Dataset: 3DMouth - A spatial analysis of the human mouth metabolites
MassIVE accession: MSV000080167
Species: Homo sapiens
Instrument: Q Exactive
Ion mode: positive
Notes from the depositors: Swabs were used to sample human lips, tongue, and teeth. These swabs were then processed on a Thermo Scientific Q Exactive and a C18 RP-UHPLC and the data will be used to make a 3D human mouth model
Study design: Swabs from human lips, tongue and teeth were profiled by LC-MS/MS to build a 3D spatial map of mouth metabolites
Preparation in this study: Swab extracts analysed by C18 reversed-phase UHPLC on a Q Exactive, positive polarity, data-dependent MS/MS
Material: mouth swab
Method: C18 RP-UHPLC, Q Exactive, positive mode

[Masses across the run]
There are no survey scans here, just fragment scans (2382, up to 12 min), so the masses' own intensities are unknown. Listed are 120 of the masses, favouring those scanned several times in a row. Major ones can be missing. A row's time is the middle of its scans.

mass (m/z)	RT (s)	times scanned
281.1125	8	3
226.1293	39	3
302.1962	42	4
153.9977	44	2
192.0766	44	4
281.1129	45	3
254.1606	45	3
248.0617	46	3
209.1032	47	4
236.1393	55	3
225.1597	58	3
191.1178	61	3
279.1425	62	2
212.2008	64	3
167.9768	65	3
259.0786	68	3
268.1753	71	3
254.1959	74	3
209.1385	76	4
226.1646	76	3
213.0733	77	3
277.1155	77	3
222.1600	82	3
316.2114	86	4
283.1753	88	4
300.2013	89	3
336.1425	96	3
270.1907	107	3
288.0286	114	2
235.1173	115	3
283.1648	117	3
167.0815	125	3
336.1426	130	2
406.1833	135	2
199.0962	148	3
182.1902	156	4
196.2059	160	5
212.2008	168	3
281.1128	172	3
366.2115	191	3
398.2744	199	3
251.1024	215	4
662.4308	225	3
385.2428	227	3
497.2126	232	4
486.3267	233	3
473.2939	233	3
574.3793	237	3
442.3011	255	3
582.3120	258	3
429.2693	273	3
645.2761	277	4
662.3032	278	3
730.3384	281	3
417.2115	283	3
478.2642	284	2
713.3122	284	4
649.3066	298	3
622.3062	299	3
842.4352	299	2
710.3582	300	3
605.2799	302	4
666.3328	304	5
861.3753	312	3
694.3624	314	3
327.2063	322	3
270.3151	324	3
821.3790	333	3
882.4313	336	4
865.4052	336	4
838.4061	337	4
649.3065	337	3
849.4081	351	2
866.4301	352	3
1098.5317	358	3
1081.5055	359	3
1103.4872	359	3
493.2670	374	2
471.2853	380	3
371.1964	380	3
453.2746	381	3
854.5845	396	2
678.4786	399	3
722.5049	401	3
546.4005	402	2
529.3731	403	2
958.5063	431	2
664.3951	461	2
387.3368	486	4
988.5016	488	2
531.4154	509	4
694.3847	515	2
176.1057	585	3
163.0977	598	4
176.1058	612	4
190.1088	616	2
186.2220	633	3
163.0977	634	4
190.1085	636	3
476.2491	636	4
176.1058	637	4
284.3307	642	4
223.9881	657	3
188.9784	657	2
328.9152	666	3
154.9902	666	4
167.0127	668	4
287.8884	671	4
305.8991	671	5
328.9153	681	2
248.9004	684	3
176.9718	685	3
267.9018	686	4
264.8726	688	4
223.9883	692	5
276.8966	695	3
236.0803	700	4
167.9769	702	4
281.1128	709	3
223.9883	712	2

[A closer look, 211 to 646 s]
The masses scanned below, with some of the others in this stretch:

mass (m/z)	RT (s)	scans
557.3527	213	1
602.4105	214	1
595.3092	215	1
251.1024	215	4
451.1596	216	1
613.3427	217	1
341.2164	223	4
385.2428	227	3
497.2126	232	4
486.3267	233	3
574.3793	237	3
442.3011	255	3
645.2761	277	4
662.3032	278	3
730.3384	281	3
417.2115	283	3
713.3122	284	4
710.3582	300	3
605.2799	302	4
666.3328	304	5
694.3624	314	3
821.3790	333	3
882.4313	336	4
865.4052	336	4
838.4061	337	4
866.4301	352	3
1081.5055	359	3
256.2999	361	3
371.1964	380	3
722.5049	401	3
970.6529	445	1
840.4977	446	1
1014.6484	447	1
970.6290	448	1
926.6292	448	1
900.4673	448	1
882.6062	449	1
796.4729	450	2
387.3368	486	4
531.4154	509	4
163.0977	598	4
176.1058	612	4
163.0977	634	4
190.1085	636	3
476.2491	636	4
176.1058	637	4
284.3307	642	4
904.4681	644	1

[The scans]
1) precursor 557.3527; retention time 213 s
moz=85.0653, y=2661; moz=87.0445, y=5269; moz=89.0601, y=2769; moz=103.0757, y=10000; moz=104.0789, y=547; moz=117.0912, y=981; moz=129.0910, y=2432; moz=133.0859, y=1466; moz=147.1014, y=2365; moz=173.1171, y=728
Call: [M+H]+ of C26H52O12; best candidate, uncertain: C=CCOCCOCCOCCOCCOCCOCCOCCOCCOCCOCCOCCOC. Estimated probability 0.61. Likely class: Organooxygen compounds.
Assigned peaks: 85.0653 C5H9O+; 87.0445 C4H7O2+; 89.0601 C4H9O2+; 103.0757 C5H11O2+; 117.0912 C6H13O2+; 129.0910 C7H13O2+; 147.1014 C7H15O3+; 173.1171 C9H17O3+
Ranked candidates for C26H52O12 [M+H]+: 0.61 C=CCOCCOCCOCCOCCOCCOCCOCCOCCOCCOCCOCCOC; 0.06 COCCOCCOCCOCCOCCOCCOCCOCCOCCOCCOC1CCCCO1; 0.03 C=COCCCOCCOCCOCCOCCOCCOCCOCCOCCOCCOCCOC; 0.30 none of these

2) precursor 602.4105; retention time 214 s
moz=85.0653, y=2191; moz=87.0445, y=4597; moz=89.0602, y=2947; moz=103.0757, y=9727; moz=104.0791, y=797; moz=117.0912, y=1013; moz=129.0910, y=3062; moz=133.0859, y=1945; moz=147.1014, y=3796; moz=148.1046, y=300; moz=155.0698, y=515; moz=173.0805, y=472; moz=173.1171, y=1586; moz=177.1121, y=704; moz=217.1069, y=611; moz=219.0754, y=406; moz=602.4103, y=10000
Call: Tentative composition C28H60NO12+. Estimated probability 0.60.
Assigned peaks: 85.0653 C5H9O+; 87.0445 C4H7O2+; 89.0602 C4H9O2+; 103.0757 C5H11O2+; 117.0912 C6H13O2+; 129.0910 C7H13O2+; 147.1014 C7H15O3+; 173.0805 C8H13O4+; 173.1171 C9H17O3+; 177.1121 C8H17O4+; 217.1069 C10H17O5+; 602.4103 C28H60NO12+ (precursor)
Ranked candidates for C28H56O12 [M+NH4]+: 0.11 C=CCOCCOCCOCCOCCOCCOCCOCCOCCOCCOCCOCCOC(C)C; 0.89 none of these

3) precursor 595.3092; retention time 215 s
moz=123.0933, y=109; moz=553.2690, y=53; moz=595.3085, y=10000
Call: Appears at about the same time as scan 1, and the two masses fit one molecule, C26H52O12, as [M+H]+ there and [M+K]+ here. The ion is then C26H52KO12+.

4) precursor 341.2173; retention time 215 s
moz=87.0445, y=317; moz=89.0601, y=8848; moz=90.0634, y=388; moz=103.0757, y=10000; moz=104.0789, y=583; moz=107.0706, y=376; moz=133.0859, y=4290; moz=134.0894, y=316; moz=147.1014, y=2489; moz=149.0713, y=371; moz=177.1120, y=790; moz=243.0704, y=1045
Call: [M+H]+ of C15H32O8; a weak lead is COCCOCCOCCOCCOCCOCCOCCO or something close to it. Estimated probability 0.52. Likely class: Organooxygen compounds.
Assigned peaks: 89.0601 C4H9O2+; 103.0757 C5H11O2+; 147.1014 C7H15O3+ loss of C8H18O5; 177.1120 C8H17O4+ loss of C7H16O4
Ranked candidates for C15H32O8 [M+H]+: 0.50 COCCOCCOCCOCCOCCOCCOCCO; 0.50 none of these

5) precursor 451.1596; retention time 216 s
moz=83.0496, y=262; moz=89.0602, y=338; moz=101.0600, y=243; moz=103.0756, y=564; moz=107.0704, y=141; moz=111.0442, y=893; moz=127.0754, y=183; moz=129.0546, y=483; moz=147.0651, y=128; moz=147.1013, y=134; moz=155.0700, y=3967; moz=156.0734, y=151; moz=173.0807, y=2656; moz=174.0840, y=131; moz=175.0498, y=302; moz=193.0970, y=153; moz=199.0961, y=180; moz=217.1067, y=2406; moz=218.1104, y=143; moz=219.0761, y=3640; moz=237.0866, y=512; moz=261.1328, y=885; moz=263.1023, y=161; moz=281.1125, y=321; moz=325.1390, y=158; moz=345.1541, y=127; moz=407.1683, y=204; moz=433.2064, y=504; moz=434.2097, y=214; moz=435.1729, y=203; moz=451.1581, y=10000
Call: Formula candidates: C23H23N4O6+ 0.10. Small ions: 89.0602 C4H9O2+.

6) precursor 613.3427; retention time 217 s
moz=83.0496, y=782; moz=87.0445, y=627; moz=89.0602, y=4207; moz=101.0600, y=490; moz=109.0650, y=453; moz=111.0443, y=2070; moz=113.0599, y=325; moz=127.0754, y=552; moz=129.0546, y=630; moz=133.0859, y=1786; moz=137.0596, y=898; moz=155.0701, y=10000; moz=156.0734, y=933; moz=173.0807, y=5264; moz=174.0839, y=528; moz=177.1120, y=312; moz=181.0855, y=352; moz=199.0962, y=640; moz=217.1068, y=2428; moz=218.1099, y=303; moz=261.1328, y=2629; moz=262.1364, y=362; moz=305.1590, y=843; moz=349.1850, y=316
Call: C28H53O14+; most likely C28H52O14 as [M+H]+. No structure assigned. Estimated probability 0.90.
Assigned peaks: 83.0496 C5H7O+; 87.0445 C4H7O2+; 89.0602 C4H9O2+; 101.0600 C5H9O2+; 109.0650 C7H9O+; 111.0443 C6H7O2+; 127.0754 C7H11O2+; 129.0546 C6H9O3+; 137.0596 C8H9O2+; 173.0807 C8H13O4+; 199.0962 C10H15O4+; 217.1068 C10H17O5+; 261.1328 C12H21O6+; 305.1590 C14H25O7+

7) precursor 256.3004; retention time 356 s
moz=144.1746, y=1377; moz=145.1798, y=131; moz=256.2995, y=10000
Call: The ion is C17H38N+. Estimated probability 1.00. Likely class: Organonitrogen compounds.
Assigned peaks: 144.1746 C9H22N+ loss of C8H16; 256.2995 C17H38N+ (precursor)

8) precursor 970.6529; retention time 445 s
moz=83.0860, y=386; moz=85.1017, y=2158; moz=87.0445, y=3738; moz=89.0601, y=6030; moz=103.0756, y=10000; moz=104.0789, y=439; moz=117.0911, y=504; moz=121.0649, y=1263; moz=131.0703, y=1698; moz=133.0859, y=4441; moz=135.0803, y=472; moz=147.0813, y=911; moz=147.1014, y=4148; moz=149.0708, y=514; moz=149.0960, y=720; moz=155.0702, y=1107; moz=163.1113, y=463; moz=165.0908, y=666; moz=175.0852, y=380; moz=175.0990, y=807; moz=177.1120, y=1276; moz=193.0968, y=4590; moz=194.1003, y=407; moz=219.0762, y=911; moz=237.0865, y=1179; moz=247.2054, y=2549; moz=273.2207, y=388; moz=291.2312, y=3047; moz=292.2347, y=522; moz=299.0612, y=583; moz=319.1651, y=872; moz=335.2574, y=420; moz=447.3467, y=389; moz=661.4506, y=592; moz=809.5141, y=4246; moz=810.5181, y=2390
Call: Small ions: 89.0601 C4H9O2+, 87.0445 C4H7O2+, 85.1017 C6H13+.

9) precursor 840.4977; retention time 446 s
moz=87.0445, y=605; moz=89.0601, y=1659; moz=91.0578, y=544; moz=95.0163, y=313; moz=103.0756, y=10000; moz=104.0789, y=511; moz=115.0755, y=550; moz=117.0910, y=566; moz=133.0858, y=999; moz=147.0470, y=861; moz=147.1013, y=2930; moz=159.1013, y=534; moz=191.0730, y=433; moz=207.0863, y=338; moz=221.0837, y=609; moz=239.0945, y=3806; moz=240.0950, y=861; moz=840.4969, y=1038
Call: Small ions: 89.0601 C4H9O2+, 87.0445 C4H7O2+.

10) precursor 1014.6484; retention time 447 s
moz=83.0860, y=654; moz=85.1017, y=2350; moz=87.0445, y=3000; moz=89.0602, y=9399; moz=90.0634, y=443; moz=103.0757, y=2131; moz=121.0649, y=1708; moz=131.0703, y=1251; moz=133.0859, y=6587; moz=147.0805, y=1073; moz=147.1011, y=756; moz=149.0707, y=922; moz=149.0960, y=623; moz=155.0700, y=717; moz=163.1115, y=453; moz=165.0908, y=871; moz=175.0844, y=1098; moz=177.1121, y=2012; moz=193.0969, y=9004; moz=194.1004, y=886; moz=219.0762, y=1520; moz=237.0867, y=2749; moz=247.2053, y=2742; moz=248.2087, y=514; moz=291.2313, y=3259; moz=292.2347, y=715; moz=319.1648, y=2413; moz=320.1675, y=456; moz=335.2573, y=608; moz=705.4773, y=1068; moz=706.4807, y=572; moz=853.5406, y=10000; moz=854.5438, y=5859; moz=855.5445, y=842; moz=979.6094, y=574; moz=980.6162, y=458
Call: Small ions: 89.0602 C4H9O2+, 87.0445 C4H7O2+, 85.1017 C6H13+, 83.0860 C6H11+.

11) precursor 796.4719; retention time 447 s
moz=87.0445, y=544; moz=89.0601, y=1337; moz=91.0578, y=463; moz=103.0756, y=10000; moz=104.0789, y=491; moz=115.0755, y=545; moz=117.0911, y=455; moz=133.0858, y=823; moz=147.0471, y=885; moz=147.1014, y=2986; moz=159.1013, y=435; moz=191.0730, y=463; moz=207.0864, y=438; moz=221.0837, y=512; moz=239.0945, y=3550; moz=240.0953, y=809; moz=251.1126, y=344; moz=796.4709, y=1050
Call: Small ions: 89.0601 C4H9O2+, 87.0445 C4H7O2+.

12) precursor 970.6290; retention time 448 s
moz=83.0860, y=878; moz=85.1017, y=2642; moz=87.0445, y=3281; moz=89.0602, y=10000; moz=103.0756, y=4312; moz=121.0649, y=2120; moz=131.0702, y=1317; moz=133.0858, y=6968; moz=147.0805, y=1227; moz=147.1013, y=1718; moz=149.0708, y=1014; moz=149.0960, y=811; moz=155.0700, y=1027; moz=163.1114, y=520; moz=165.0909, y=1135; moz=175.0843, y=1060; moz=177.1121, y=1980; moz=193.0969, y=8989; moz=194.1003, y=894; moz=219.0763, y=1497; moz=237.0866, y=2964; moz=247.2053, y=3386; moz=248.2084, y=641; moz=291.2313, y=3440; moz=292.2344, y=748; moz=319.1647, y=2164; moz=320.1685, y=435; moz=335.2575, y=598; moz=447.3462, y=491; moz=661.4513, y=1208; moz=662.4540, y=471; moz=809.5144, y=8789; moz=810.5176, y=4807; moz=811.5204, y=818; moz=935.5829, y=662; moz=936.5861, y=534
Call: Small ions: 89.0602 C4H9O2+, 87.0445 C4H7O2+, 85.1017 C6H13+, 83.0860 C6H11+.

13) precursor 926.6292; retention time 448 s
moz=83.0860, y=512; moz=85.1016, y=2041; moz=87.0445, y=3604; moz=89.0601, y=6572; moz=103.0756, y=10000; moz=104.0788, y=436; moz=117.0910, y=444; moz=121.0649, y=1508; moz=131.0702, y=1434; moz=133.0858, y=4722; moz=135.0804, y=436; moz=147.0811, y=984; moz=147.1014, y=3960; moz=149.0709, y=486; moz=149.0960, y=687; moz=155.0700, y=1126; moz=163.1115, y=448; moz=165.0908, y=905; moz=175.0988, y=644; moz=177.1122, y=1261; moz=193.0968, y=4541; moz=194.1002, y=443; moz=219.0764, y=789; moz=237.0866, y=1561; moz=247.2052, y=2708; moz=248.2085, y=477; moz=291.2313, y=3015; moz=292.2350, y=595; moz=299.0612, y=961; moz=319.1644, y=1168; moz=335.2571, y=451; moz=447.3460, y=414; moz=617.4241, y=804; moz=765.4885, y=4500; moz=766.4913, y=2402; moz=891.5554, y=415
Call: Small ions: 89.0601 C4H9O2+, 87.0445 C4H7O2+, 85.1016 C6H13+, 83.0860 C6H11+.

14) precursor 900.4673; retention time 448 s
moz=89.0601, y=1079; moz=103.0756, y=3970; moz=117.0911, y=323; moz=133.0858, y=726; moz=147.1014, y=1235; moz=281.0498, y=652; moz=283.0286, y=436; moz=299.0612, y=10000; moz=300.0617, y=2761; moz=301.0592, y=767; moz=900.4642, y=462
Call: Likely siloxane background ion. Estimated probability 0.95.

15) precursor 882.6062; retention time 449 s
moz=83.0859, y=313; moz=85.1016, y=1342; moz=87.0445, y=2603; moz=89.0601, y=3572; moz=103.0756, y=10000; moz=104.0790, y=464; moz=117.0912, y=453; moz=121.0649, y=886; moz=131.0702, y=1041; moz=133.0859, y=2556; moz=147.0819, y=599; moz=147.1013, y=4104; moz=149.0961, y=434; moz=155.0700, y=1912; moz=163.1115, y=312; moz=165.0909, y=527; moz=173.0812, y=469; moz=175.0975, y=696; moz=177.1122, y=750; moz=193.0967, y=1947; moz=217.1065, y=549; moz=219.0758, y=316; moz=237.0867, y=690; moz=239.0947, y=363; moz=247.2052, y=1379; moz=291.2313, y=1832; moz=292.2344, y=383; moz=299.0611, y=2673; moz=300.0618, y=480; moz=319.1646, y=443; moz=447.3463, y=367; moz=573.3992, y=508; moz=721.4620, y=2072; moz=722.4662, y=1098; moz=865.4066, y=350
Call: Small ions: 89.0601 C4H9O2+, 87.0445 C4H7O2+, 85.1016 C6H13+.

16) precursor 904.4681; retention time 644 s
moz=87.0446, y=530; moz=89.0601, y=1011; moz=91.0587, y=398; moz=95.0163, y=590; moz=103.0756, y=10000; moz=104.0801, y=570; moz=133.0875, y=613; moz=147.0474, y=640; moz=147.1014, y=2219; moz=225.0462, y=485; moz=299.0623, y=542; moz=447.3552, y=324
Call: Small ions: 89.0601 C4H9O2+, 87.0446 C4H7O2+.

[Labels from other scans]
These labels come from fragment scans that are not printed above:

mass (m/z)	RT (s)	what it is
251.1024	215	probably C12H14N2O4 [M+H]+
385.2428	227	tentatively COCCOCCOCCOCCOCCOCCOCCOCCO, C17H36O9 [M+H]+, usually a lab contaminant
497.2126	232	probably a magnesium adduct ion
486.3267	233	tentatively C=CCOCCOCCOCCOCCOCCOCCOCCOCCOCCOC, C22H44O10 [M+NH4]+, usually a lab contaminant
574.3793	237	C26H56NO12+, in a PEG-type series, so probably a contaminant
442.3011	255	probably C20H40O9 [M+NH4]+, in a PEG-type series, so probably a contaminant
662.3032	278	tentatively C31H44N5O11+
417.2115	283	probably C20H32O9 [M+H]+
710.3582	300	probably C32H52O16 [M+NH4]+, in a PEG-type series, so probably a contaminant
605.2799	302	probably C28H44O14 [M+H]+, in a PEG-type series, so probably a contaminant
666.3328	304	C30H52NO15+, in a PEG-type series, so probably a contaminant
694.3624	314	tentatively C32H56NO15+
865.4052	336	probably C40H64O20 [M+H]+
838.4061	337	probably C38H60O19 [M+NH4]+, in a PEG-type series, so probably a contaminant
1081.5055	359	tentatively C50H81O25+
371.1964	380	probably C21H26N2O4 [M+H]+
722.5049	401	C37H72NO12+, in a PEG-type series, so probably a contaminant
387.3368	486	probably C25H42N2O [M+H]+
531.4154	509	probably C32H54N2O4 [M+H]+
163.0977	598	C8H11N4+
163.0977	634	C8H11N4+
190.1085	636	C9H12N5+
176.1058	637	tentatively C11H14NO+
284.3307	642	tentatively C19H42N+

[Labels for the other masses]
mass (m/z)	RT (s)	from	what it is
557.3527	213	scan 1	tentatively C=CCOCCOCCOCCOCCOCCOCCOCCOCCOCCOCCOCCOC, C26H52O12 [M+H]+, usually a lab contaminant
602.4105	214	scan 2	tentatively C28H60NO12+, in a PEG-type series, so probably a contaminant
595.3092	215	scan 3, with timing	probably [M+K]+ of the molecule that gives 557.3527 (tentatively C=CCOCCOCCOCCOCCOCCOCCOCCOCCOCCOCCOCCOC), usually a lab contaminant
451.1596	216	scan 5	unknown
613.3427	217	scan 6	probably C28H52O14 [M+H]+, in a PEG-type series, so probably a contaminant
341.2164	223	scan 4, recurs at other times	tentatively COCCOCCOCCOCCOCCOCCOCCO or an isomer, C15H32O8 [M+H]+, usually a lab contaminant (perhaps background, or a peak's tail)
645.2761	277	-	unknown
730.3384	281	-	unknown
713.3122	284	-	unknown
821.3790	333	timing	probably [M+H]+ of the molecule that gives 838.4061 (C38H60O19), in a PEG-type series, so probably a contaminant
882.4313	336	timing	probably [M+NH4]+ of the molecule that gives 865.4052 (C40H64O20)
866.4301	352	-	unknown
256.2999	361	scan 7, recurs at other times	C17H38N+ (perhaps background, or a peak's tail)
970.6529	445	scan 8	unknown
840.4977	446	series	probably an ethoxylated polymer, in a series 44.026 Da apart in neutral mass
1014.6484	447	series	probably an ethoxylated polymer, in a series 44.026 Da apart in neutral mass
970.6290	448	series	probably an ethoxylated polymer, in a series 44.026 Da apart in neutral mass
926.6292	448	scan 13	unknown
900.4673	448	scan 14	probably a siloxane background ion, in a PEG-type series, so probably a contaminant
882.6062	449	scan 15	unknown
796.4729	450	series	probably an ethoxylated polymer, in a series 44.026 Da apart in neutral mass
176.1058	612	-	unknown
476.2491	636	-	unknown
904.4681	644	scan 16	unknown

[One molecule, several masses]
- At 213 s, 2 masses probably come from one molecule, tentatively C=CCOCCOCCOCCOCCOCCOCCOCCOCCOCCOCCOCCOC (C26H52O12), usually a lab contaminant: 557.3527 [M+H]+ and 595.3092 [M+K]+.
- At 336 s, 2 masses probably come from one molecule, C40H64O20: 865.4052 [M+H]+ and 882.4313 [M+NH4]+.
- At 337 s, 2 masses probably come from one molecule, C38H60O19, in a PEG-type series, so probably a contaminant: 838.4061 [M+NH4]+ and 821.3790 [M+H]+.